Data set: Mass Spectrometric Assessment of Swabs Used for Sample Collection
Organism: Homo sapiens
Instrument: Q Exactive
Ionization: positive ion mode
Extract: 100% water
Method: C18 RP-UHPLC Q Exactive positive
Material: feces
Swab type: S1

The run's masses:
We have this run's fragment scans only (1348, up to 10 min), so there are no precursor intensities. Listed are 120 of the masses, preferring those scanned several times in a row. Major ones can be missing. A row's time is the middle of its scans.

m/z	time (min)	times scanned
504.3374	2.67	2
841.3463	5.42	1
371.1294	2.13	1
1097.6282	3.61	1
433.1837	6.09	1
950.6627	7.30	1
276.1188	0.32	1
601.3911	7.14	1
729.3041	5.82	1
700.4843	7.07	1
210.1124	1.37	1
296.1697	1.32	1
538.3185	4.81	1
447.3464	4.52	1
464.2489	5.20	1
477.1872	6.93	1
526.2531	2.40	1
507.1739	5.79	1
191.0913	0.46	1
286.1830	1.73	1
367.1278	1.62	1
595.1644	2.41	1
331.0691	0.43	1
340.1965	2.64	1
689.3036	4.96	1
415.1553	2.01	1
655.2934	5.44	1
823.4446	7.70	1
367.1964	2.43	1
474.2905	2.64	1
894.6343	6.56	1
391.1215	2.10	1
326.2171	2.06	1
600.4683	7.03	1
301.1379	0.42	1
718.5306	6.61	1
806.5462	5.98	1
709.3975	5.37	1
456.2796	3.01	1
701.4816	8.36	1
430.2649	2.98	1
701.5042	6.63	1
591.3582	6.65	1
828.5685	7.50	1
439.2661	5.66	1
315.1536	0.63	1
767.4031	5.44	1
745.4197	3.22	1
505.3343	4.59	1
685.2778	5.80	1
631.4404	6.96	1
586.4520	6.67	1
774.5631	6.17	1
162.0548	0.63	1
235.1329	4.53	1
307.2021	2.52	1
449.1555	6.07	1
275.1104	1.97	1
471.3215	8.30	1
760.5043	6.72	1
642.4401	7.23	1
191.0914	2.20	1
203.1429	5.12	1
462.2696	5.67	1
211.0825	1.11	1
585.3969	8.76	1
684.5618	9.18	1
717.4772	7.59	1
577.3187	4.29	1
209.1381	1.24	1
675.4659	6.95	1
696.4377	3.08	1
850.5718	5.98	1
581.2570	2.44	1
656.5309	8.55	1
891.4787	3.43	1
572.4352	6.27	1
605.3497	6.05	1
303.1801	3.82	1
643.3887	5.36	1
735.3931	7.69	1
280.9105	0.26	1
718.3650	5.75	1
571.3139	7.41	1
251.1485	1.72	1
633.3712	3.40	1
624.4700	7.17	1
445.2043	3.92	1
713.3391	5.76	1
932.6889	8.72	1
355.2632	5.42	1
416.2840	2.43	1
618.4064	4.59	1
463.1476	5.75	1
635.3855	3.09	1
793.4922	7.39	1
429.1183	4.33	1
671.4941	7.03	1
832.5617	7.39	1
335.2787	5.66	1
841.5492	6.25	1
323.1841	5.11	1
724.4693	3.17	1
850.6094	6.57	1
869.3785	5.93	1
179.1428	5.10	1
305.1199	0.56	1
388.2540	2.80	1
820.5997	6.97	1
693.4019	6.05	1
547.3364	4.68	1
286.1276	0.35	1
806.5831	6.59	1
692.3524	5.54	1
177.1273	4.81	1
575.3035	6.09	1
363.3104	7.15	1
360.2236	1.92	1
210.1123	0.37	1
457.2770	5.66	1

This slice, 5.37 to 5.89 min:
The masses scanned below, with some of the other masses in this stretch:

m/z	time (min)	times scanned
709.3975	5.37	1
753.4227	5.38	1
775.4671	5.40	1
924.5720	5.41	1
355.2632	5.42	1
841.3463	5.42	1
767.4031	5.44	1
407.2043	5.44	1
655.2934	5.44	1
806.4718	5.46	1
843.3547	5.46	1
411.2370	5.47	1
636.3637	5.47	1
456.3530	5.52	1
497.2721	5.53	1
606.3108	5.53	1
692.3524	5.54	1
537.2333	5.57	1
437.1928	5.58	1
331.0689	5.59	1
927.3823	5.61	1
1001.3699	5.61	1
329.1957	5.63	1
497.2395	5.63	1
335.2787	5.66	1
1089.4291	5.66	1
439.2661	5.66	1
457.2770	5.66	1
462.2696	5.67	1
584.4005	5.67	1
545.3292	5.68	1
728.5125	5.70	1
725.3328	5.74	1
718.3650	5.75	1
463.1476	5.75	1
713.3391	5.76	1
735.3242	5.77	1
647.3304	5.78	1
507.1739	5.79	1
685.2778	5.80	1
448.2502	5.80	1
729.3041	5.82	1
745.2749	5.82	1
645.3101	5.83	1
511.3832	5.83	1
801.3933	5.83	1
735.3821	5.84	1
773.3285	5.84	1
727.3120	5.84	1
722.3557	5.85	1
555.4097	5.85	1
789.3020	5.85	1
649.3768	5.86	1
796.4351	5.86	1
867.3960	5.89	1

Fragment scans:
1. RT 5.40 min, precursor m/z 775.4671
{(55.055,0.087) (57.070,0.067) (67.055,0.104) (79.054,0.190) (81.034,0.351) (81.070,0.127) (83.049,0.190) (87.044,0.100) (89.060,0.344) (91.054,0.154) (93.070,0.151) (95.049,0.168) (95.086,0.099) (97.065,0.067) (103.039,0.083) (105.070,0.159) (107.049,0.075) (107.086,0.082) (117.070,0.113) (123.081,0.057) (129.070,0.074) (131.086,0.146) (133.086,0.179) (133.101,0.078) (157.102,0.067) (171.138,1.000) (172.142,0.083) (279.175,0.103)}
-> Ion formula C36H71O17+; adduct and structure open. Another ion of the same compound would help confirm this. Estimated probability 0.92.
Assigned peaks:
- 279.175 C20H23O+
- 171.138 C10H19O2+
- 157.102 C12H13+
- 131.086 C10H11+
- 129.070 C10H9+
- 123.081 C8H11O+
- 117.070 C9H9+
- 107.086 C8H11+
- 107.049 C7H7O+
- 105.070 C8H9+
- 103.039 C4H7O3+
- 97.065 C6H9O+
- 95.086 C7H11+
- 95.049 C6H7O+
- 93.070 C7H9+
- 91.054 C7H7+
- 89.060 C4H9O2+
- 87.044 C4H7O2+
- 83.049 C5H7O+
- 81.070 C6H9+
- 81.034 C5H5O+
- 79.054 C6H7+
- 67.055 C5H7+
- 57.070 C4H9+
- 55.055 C4H7+

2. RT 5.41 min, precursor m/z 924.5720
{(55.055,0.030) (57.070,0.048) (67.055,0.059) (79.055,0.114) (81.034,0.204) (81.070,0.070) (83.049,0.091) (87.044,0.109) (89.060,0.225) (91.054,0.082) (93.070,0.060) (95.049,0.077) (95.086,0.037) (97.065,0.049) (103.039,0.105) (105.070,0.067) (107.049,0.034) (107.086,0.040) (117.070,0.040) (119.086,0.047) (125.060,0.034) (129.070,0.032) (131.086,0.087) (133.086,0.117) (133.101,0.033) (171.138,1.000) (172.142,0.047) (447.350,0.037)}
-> Fragments with one fitting formula: 171.138 C10H19O2+, 131.086 C10H11+, 105.070 C8H9+, 103.039 C4H7O3+, 95.049 C6H7O+, 93.070 C7H9+, 91.054 C7H7+, 89.060 C4H9O2+, 87.044 C4H7O2+, 83.049 C5H7O+, 81.070 C6H9+, 81.034 C5H5O+, 79.055 C6H7+, 67.055 C5H7+. No formula scored well. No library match.

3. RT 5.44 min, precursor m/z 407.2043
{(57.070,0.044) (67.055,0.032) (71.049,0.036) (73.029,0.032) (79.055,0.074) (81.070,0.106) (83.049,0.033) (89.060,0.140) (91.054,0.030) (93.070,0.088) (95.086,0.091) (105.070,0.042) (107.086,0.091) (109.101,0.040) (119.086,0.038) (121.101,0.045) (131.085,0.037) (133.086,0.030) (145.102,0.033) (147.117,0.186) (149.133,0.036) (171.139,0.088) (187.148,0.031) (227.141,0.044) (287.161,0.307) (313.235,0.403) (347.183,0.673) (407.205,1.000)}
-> Likely formula C20H32O7 ([M+Na]+, ion C20H32NaO7+). Estimated probability 0.99.
Assigned peaks:
- 407.205 precursor
- 347.183 C18H28NaO5+ (C2H4O2 lost)
- 287.161 C16H24NaO3+ (C4H8O4 lost)
- 227.141 C14H20NaO+ (C6H12O6 lost)
- 187.148 C14H19+
- 171.139 C10H19O2+
- 149.133 C11H17+
- 147.117 C11H15+
- 145.102 C11H13+
- 131.085 C10H11+
- 121.101 C9H13+
- 119.086 C9H11+
- 109.101 C8H13+
- 107.086 C8H11+
- 105.070 C8H9+
- 95.086 C7H11+
- 93.070 C7H9+
- 91.054 C7H7+
- 89.060 C4H9O2+
- 83.049 C5H7O+
- 81.070 C6H9+
- 79.055 C6H7+
- 73.029 C3H5O2+
- 71.049 C4H7O+
- 67.055 C5H7+
- 57.070 C4H9+
Structure candidates for C20H32O7 [M+Na]+, most likely first:
- CC(=O)OC1CC2(C)C(OC(C)=O)C(C)(O)CCC2C(C)(C)C1OC(C)=O (10%)
- not listed (90%)

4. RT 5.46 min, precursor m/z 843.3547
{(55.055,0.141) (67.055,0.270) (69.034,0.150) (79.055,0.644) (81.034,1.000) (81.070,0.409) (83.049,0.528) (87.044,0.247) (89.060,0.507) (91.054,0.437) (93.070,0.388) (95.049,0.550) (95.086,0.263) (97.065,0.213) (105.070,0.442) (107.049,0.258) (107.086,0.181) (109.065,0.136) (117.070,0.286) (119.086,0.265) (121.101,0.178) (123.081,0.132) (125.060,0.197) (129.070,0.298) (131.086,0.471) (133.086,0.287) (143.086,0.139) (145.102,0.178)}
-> Fragments with one fitting formula: 145.102 C11H13+, 143.086 C11H11+, 131.086 C10H11+, 129.070 C10H9+, 125.060 C7H9O2+, 123.081 C8H11O+, 121.101 C9H13+, 119.086 C9H11+, 117.070 C9H9+, 109.065 C7H9O+, 107.086 C8H11+, 107.049 C7H7O+, 105.070 C8H9+, 97.065 C6H9O+, 95.086 C7H11+, 95.049 C6H7O+, 93.070 C7H9+, 91.054 C7H7+, 89.060 C4H9O2+, 87.044 C4H7O2+, 83.049 C5H7O+, 81.070 C6H9+, 81.034 C5H5O+, 79.055 C6H7+, 69.034 C4H5O+, 67.055 C5H7+, 55.055 C4H7+. No formula scored well. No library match.

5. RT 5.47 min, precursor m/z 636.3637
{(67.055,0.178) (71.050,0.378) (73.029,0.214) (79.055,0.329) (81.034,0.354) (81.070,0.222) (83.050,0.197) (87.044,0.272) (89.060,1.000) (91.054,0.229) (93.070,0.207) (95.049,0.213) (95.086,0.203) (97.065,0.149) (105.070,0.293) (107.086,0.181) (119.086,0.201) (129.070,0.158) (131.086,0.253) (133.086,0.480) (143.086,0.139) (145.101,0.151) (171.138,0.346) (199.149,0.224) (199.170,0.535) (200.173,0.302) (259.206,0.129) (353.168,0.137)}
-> Fragments with one fitting formula: 171.138 C10H19O2+, 145.101 C11H13+, 143.086 C11H11+, 131.086 C10H11+, 129.070 C10H9+, 119.086 C9H11+, 107.086 C8H11+, 105.070 C8H9+, 97.065 C6H9O+, 95.086 C7H11+, 95.049 C6H7O+, 93.070 C7H9+, 91.054 C7H7+, 89.060 C4H9O2+, 87.044 C4H7O2+, 83.050 C5H7O+, 81.070 C6H9+, 81.034 C5H5O+, 79.055 C6H7+, 73.029 C3H5O2+, 71.050 C4H7O+, 67.055 C5H7+. No formula scored well. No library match.

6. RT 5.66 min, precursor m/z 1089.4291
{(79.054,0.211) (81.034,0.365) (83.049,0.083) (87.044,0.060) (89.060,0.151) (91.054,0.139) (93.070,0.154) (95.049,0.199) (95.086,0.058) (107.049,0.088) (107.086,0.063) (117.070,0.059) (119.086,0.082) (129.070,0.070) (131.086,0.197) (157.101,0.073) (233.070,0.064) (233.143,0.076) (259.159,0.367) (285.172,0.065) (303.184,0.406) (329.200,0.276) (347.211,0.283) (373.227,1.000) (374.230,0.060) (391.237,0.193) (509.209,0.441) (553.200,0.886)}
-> Fragments with one fitting formula: 157.101 C12H13+, 131.086 C10H11+, 129.070 C10H9+, 119.086 C9H11+, 117.070 C9H9+, 107.086 C8H11+, 107.049 C7H7O+, 95.086 C7H11+, 95.049 C6H7O+, 93.070 C7H9+, 91.054 C7H7+, 89.060 C4H9O2+, 87.044 C4H7O2+, 83.049 C5H7O+, 81.034 C5H5O+, 79.054 C6H7+. No formula scored well. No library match.

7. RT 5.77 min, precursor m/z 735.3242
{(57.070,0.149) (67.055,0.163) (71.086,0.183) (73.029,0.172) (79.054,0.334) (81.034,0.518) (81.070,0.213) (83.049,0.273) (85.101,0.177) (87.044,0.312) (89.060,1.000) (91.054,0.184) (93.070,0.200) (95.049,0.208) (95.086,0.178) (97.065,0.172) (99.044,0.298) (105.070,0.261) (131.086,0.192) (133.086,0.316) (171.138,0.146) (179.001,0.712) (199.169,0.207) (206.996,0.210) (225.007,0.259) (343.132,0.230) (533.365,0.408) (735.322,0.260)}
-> Fragments with one fitting formula: 171.138 C10H19O2+, 131.086 C10H11+, 105.070 C8H9+, 99.044 C5H7O2+, 97.065 C6H9O+, 95.086 C7H11+, 95.049 C6H7O+, 93.070 C7H9+, 91.054 C7H7+, 89.060 C4H9O2+, 87.044 C4H7O2+, 85.101 C6H13+, 83.049 C5H7O+, 81.070 C6H9+, 81.034 C5H5O+, 79.054 C6H7+, 73.029 C3H5O2+, 71.086 C5H11+, 67.055 C5H7+, 57.070 C4H9+. No formula scored well. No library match.

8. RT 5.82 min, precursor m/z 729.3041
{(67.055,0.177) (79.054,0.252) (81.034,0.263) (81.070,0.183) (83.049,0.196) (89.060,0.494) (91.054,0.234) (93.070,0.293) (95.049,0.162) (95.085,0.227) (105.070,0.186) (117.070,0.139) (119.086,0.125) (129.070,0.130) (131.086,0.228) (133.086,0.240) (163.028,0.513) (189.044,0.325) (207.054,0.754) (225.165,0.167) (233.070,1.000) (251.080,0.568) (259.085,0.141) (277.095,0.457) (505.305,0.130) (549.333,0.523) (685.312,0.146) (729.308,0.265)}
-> Fragments with one fitting formula: 131.086 C10H11+, 129.070 C10H9+, 119.086 C9H11+, 117.070 C9H9+, 105.070 C8H9+, 95.085 C7H11+, 95.049 C6H7O+, 93.070 C7H9+, 91.054 C7H7+, 89.060 C4H9O2+, 83.049 C5H7O+, 81.070 C6H9+, 81.034 C5H5O+, 79.054 C6H7+, 67.055 C5H7+. No formula scored well. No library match.

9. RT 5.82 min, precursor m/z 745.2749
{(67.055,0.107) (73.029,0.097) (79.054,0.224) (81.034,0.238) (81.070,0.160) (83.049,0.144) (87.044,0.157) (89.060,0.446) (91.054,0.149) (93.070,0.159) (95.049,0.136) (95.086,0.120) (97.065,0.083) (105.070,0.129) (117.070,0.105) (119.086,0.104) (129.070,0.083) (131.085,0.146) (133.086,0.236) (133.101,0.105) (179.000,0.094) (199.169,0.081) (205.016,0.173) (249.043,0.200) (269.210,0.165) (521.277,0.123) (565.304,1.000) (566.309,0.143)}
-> Fragments with one fitting formula: 131.085 C10H11+, 129.070 C10H9+, 119.086 C9H11+, 117.070 C9H9+, 105.070 C8H9+, 97.065 C6H9O+, 95.086 C7H11+, 95.049 C6H7O+, 93.070 C7H9+, 91.054 C7H7+, 89.060 C4H9O2+, 87.044 C4H7O2+, 83.049 C5H7O+, 81.070 C6H9+, 81.034 C5H5O+, 79.054 C6H7+, 73.029 C3H5O2+, 67.055 C5H7+. No formula scored well. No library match.

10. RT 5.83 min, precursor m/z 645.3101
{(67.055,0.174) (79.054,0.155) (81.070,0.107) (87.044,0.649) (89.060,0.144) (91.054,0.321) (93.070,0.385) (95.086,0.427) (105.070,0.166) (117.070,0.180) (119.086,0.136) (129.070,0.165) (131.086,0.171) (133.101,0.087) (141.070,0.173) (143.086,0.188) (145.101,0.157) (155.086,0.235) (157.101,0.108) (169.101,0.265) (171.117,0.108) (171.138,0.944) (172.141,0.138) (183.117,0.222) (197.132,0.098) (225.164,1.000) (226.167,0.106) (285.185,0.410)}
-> Tentative composition C31H49O14+. Estimated probability 0.65.
Assigned peaks:
- 285.185 C19H25O2+
- 225.164 C17H21+
- 197.132 C15H17+
- 183.117 C14H15+
- 171.138 C10H19O2+
- 171.117 C13H15+
- 169.101 C13H13+
- 157.101 C12H13+
- 155.086 C12H11+
- 145.101 C11H13+
- 143.086 C11H11+
- 141.070 C11H9+
- 131.086 C10H11+
- 129.070 C10H9+
- 119.086 C9H11+
- 117.070 C9H9+
- 105.070 C8H9+
- 95.086 C7H11+
- 93.070 C7H9+
- 91.054 C7H7+
- 89.060 C4H9O2+
- 87.044 C4H7O2+
- 81.070 C6H9+
- 79.054 C6H7+
- 67.055 C5H7+

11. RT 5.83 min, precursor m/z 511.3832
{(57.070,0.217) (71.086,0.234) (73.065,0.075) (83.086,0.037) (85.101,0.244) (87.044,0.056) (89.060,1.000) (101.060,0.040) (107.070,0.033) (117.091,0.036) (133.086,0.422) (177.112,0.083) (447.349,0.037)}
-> [M+H]+ of C26H54O9; a weak lead is CCCCCCCCCCOCCOCCOCCOCCOCCOCCOCCOCCO or something close to it. Estimated probability 0.62. Class: Organooxygen compounds.
Assigned peaks:
- 89.060 C4H9O2+
- 87.044 C4H7O2+
- 85.101 C6H13+
- 73.065 C4H9O+
- 71.086 C5H11+
- 57.070 C4H9+

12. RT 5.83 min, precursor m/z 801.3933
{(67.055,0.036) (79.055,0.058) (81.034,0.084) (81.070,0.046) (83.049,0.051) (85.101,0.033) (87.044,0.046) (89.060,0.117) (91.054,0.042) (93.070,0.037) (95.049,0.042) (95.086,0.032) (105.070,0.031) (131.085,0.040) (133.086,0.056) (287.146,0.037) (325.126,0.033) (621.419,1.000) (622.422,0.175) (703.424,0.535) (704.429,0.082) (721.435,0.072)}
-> Fragments with one fitting formula: 89.060 C4H9O2+, 83.049 C5H7O+, 81.034 C5H5O+, 79.055 C6H7+. No formula scored well. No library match.

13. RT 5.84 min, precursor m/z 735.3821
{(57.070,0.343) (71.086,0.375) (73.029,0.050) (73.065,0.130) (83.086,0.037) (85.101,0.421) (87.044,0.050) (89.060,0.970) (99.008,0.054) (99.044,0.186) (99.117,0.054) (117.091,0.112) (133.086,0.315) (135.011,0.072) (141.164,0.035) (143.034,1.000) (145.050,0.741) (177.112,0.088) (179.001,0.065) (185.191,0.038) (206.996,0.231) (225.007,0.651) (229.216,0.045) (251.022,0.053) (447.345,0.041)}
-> Fragments with one fitting formula: 145.050 C6H9O4+, 143.034 C6H7O4+, 117.091 C6H13O2+, 99.117 C7H15+, 99.044 C5H7O2+, 99.008 C4H3O3+, 89.060 C4H9O2+, 87.044 C4H7O2+, 85.101 C6H13+, 73.065 C4H9O+, 73.029 C3H5O2+, 71.086 C5H11+, 57.070 C4H9+. No formula scored well. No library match.

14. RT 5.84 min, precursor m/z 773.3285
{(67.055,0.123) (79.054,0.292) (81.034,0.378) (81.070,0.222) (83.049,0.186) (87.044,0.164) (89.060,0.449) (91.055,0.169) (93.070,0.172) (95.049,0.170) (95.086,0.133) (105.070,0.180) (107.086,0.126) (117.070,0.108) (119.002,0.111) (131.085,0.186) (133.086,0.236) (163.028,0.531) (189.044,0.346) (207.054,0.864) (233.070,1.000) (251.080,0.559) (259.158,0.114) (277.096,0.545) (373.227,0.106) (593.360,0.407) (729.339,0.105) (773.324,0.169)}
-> Mass differences fit CO2 to 729.339. Fragments with one fitting formula: 131.085 C10H11+, 117.070 C9H9+, 107.086 C8H11+, 105.070 C8H9+, 95.086 C7H11+, 95.049 C6H7O+, 93.070 C7H9+, 91.055 C7H7+, 89.060 C4H9O2+, 87.044 C4H7O2+, 83.049 C5H7O+, 81.070 C6H9+, 81.034 C5H5O+, 79.054 C6H7+, 67.055 C5H7+. No formula scored well. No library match.

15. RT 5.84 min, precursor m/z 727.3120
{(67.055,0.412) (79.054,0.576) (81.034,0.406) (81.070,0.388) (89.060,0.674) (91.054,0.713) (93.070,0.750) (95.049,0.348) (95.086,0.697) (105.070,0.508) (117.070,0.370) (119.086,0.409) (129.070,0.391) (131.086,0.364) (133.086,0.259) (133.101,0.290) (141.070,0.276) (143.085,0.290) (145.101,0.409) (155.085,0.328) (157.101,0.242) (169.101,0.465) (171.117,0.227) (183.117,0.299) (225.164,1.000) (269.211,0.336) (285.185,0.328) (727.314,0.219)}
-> Fragments with one fitting formula: 171.117 C13H15+, 169.101 C13H13+, 157.101 C12H13+, 155.085 C12H11+, 145.101 C11H13+, 143.085 C11H11+, 141.070 C11H9+, 131.086 C10H11+, 129.070 C10H9+, 119.086 C9H11+, 117.070 C9H9+, 105.070 C8H9+, 95.086 C7H11+, 95.049 C6H7O+, 93.070 C7H9+, 91.054 C7H7+, 89.060 C4H9O2+, 81.070 C6H9+, 81.034 C5H5O+, 79.054 C6H7+, 67.055 C5H7+. Formula candidates: C30H51N2O18+ 0.34; C42H47O11+ 0.22. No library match.

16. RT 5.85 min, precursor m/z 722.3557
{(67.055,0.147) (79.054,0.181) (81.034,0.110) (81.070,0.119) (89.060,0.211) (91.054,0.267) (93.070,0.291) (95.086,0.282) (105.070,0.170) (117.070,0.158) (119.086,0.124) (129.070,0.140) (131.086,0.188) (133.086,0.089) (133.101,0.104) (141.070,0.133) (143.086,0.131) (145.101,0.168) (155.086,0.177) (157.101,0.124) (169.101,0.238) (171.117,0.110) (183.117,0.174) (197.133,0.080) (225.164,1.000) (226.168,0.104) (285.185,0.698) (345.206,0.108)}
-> Fragments with one fitting formula: 171.117 C13H15+, 169.101 C13H13+, 157.101 C12H13+, 155.086 C12H11+, 145.101 C11H13+, 143.086 C11H11+, 141.070 C11H9+, 131.086 C10H11+, 129.070 C10H9+, 119.086 C9H11+, 117.070 C9H9+, 105.070 C8H9+, 95.086 C7H11+, 93.070 C7H9+, 91.054 C7H7+, 89.060 C4H9O2+, 81.070 C6H9+, 81.034 C5H5O+, 79.054 C6H7+, 67.055 C5H7+. No formula scored well. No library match.

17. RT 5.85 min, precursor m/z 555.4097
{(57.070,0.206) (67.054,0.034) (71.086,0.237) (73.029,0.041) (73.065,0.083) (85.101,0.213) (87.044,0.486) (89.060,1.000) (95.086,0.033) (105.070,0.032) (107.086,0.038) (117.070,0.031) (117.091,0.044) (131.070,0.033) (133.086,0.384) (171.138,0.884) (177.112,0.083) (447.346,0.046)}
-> Likely formula C28H58O10 ([M+H]+, ion C28H59O10+). Estimated probability 0.78.
Assigned peaks:
- 171.138 C10H19O2+
- 117.091 C6H13O2+
- 89.060 C4H9O2+
- 87.044 C4H7O2+
- 85.101 C6H13+
- 73.065 C4H9O+
- 73.029 C3H5O2+
- 71.086 C5H11+
- 57.070 C4H9+
Structure candidates for C28H58O10 [M+H]+, most likely first:
- CCCCCCCCCCOCCOCCOCCOCCOCCOCCOCCOCCOCCO (43%)
- not listed (57%)

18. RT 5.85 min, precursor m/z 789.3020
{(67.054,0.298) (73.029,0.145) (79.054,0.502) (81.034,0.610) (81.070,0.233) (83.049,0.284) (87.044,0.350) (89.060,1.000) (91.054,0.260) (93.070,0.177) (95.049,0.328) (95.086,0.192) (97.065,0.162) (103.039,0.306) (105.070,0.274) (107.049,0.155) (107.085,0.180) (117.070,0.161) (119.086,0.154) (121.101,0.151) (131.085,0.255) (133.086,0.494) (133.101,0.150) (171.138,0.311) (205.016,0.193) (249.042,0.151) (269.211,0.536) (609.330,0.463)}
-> Fragments with one fitting formula: 131.085 C10H11+, 121.101 C9H13+, 119.086 C9H11+, 117.070 C9H9+, 107.085 C8H11+, 107.049 C7H7O+, 105.070 C8H9+, 103.039 C4H7O3+, 97.065 C6H9O+, 95.086 C7H11+, 95.049 C6H7O+, 93.070 C7H9+, 91.054 C7H7+, 89.060 C4H9O2+, 87.044 C4H7O2+, 83.049 C5H7O+, 81.070 C6H9+, 81.034 C5H5O+, 79.054 C6H7+, 73.029 C3H5O2+, 67.054 C5H7+. No formula scored well. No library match.

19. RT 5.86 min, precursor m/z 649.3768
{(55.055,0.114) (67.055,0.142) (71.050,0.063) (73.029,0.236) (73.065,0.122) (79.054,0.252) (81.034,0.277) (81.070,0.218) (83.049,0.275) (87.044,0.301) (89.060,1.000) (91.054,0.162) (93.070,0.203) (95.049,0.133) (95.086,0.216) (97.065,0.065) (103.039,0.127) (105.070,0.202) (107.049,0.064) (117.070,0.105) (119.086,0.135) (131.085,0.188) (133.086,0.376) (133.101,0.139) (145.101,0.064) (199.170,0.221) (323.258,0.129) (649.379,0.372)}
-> Tentatively CCCCCCCCCC(=O)OCCOCCOCCOCCOCCOCCOCCOCCOCCOCC(=O)O (C30H58O13, [M+Na]+). A better scan would help confirm this. Estimated probability 0.65.
Assigned peaks:
- 649.379 precursor
- 323.258 C20H35O3+
- 199.170 C12H23O2+
- 145.101 C11H13+
- 131.085 C10H11+
- 119.086 C9H11+
- 117.070 C9H9+
- 107.049 C7H7O+
- 105.070 C8H9+
- 103.039 C4H7O3+
- 97.065 C6H9O+
- 95.086 C7H11+
- 95.049 C6H7O+
- 93.070 C7H9+
- 91.054 C7H7+
- 89.060 C4H9O2+
- 87.044 C4H7O2+
- 83.049 C5H7O+
- 81.070 C6H9+
- 81.034 C5H5O+
- 79.054 C6H7+
- 73.065 C4H9O+
- 73.029 C3H5O2+
- 71.050 C4H7O+
- 67.055 C5H7+
- 55.055 C4H7+
Structure candidates for C30H58O13 [M+Na]+, most likely first:
- CCCCCCCCCC(=O)OCCOCCOCCOCCOCCOCCOCCOCCOCCOCC(=O)O (65%)
- not listed (35%)

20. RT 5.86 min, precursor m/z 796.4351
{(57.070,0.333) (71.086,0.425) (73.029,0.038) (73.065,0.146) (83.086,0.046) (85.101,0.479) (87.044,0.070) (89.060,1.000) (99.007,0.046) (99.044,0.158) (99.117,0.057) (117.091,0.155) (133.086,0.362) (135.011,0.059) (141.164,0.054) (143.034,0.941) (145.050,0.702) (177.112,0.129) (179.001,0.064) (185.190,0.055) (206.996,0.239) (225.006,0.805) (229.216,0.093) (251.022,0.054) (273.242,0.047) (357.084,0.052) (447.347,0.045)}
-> Fragments with one fitting formula: 145.050 C6H9O4+, 143.034 C6H7O4+, 141.164 C10H21+, 117.091 C6H13O2+, 99.117 C7H15+, 99.044 C5H7O2+, 89.060 C4H9O2+, 87.044 C4H7O2+, 85.101 C6H13+, 73.065 C4H9O+, 71.086 C5H11+, 57.070 C4H9+. No formula scored well. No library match.

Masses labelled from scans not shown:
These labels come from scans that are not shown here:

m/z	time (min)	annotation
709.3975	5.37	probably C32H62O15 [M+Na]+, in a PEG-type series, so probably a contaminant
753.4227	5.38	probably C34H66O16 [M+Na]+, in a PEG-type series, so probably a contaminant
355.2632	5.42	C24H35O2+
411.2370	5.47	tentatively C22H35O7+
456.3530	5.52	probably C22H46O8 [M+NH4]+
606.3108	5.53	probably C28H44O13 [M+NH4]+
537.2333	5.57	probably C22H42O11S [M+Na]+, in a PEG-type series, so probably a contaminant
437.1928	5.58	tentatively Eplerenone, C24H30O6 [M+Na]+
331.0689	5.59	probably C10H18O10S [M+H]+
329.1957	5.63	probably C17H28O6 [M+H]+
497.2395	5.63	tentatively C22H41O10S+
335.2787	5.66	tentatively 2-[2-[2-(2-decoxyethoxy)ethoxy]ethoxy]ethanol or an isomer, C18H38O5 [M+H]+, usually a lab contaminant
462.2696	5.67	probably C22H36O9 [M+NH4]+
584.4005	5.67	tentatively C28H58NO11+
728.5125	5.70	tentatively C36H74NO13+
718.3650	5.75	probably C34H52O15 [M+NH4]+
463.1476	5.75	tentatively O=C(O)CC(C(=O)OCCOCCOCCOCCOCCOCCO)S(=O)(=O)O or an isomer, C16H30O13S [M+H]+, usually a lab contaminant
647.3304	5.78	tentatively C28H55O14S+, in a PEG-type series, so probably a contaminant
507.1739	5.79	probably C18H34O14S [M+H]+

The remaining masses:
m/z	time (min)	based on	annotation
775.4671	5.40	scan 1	probably C36H71O17+
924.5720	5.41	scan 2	not assigned
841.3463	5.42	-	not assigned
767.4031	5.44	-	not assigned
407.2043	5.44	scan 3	probably C20H32O7 [M+Na]+
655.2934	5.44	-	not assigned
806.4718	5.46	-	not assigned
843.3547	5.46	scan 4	not assigned
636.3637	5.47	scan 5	not assigned
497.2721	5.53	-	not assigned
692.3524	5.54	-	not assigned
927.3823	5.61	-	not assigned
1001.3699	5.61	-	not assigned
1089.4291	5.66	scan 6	not assigned
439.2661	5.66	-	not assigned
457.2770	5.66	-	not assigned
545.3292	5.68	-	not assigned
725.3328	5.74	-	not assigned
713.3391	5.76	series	likely a PEG-type polymer or detergent, in a series with steps of C2H4O
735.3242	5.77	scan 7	not assigned
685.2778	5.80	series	likely a PEG-type polymer or detergent, in a series with steps of C2H4O
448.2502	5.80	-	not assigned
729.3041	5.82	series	likely a PEG-type polymer or detergent, in a series with steps of C2H4O
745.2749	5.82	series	likely a PEG-type polymer or detergent, in a series with steps of C2H4O
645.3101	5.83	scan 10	tentatively C31H49O14+
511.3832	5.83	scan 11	tentatively CCCCCCCCCCOCCOCCOCCOCCOCCOCCOCCOCCO or an isomer, C26H54O9 [M+H]+, usually a lab contaminant
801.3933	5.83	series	likely a PEG-type polymer or detergent, in a series with steps of C2H4O
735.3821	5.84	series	likely a PEG-type polymer or detergent, in a series with steps of C2H4O
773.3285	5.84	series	likely a PEG-type polymer or detergent, in a series with steps of C2H4O
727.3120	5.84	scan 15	not assigned
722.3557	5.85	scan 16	not assigned
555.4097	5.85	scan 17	probably C28H58O10 [M+H]+, in a PEG-type series, so probably a contaminant
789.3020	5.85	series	likely a PEG-type polymer or detergent, in a series with steps of C2H4O
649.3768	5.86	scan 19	tentatively CCCCCCCCCC(=O)OCCOCCOCCOCCOCCOCCOCCOCCOCCOCC(=O)O, C30H58O13 [M+Na]+, usually a lab contaminant
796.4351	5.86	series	likely a PEG-type polymer or detergent, in a series with steps of C2H4O
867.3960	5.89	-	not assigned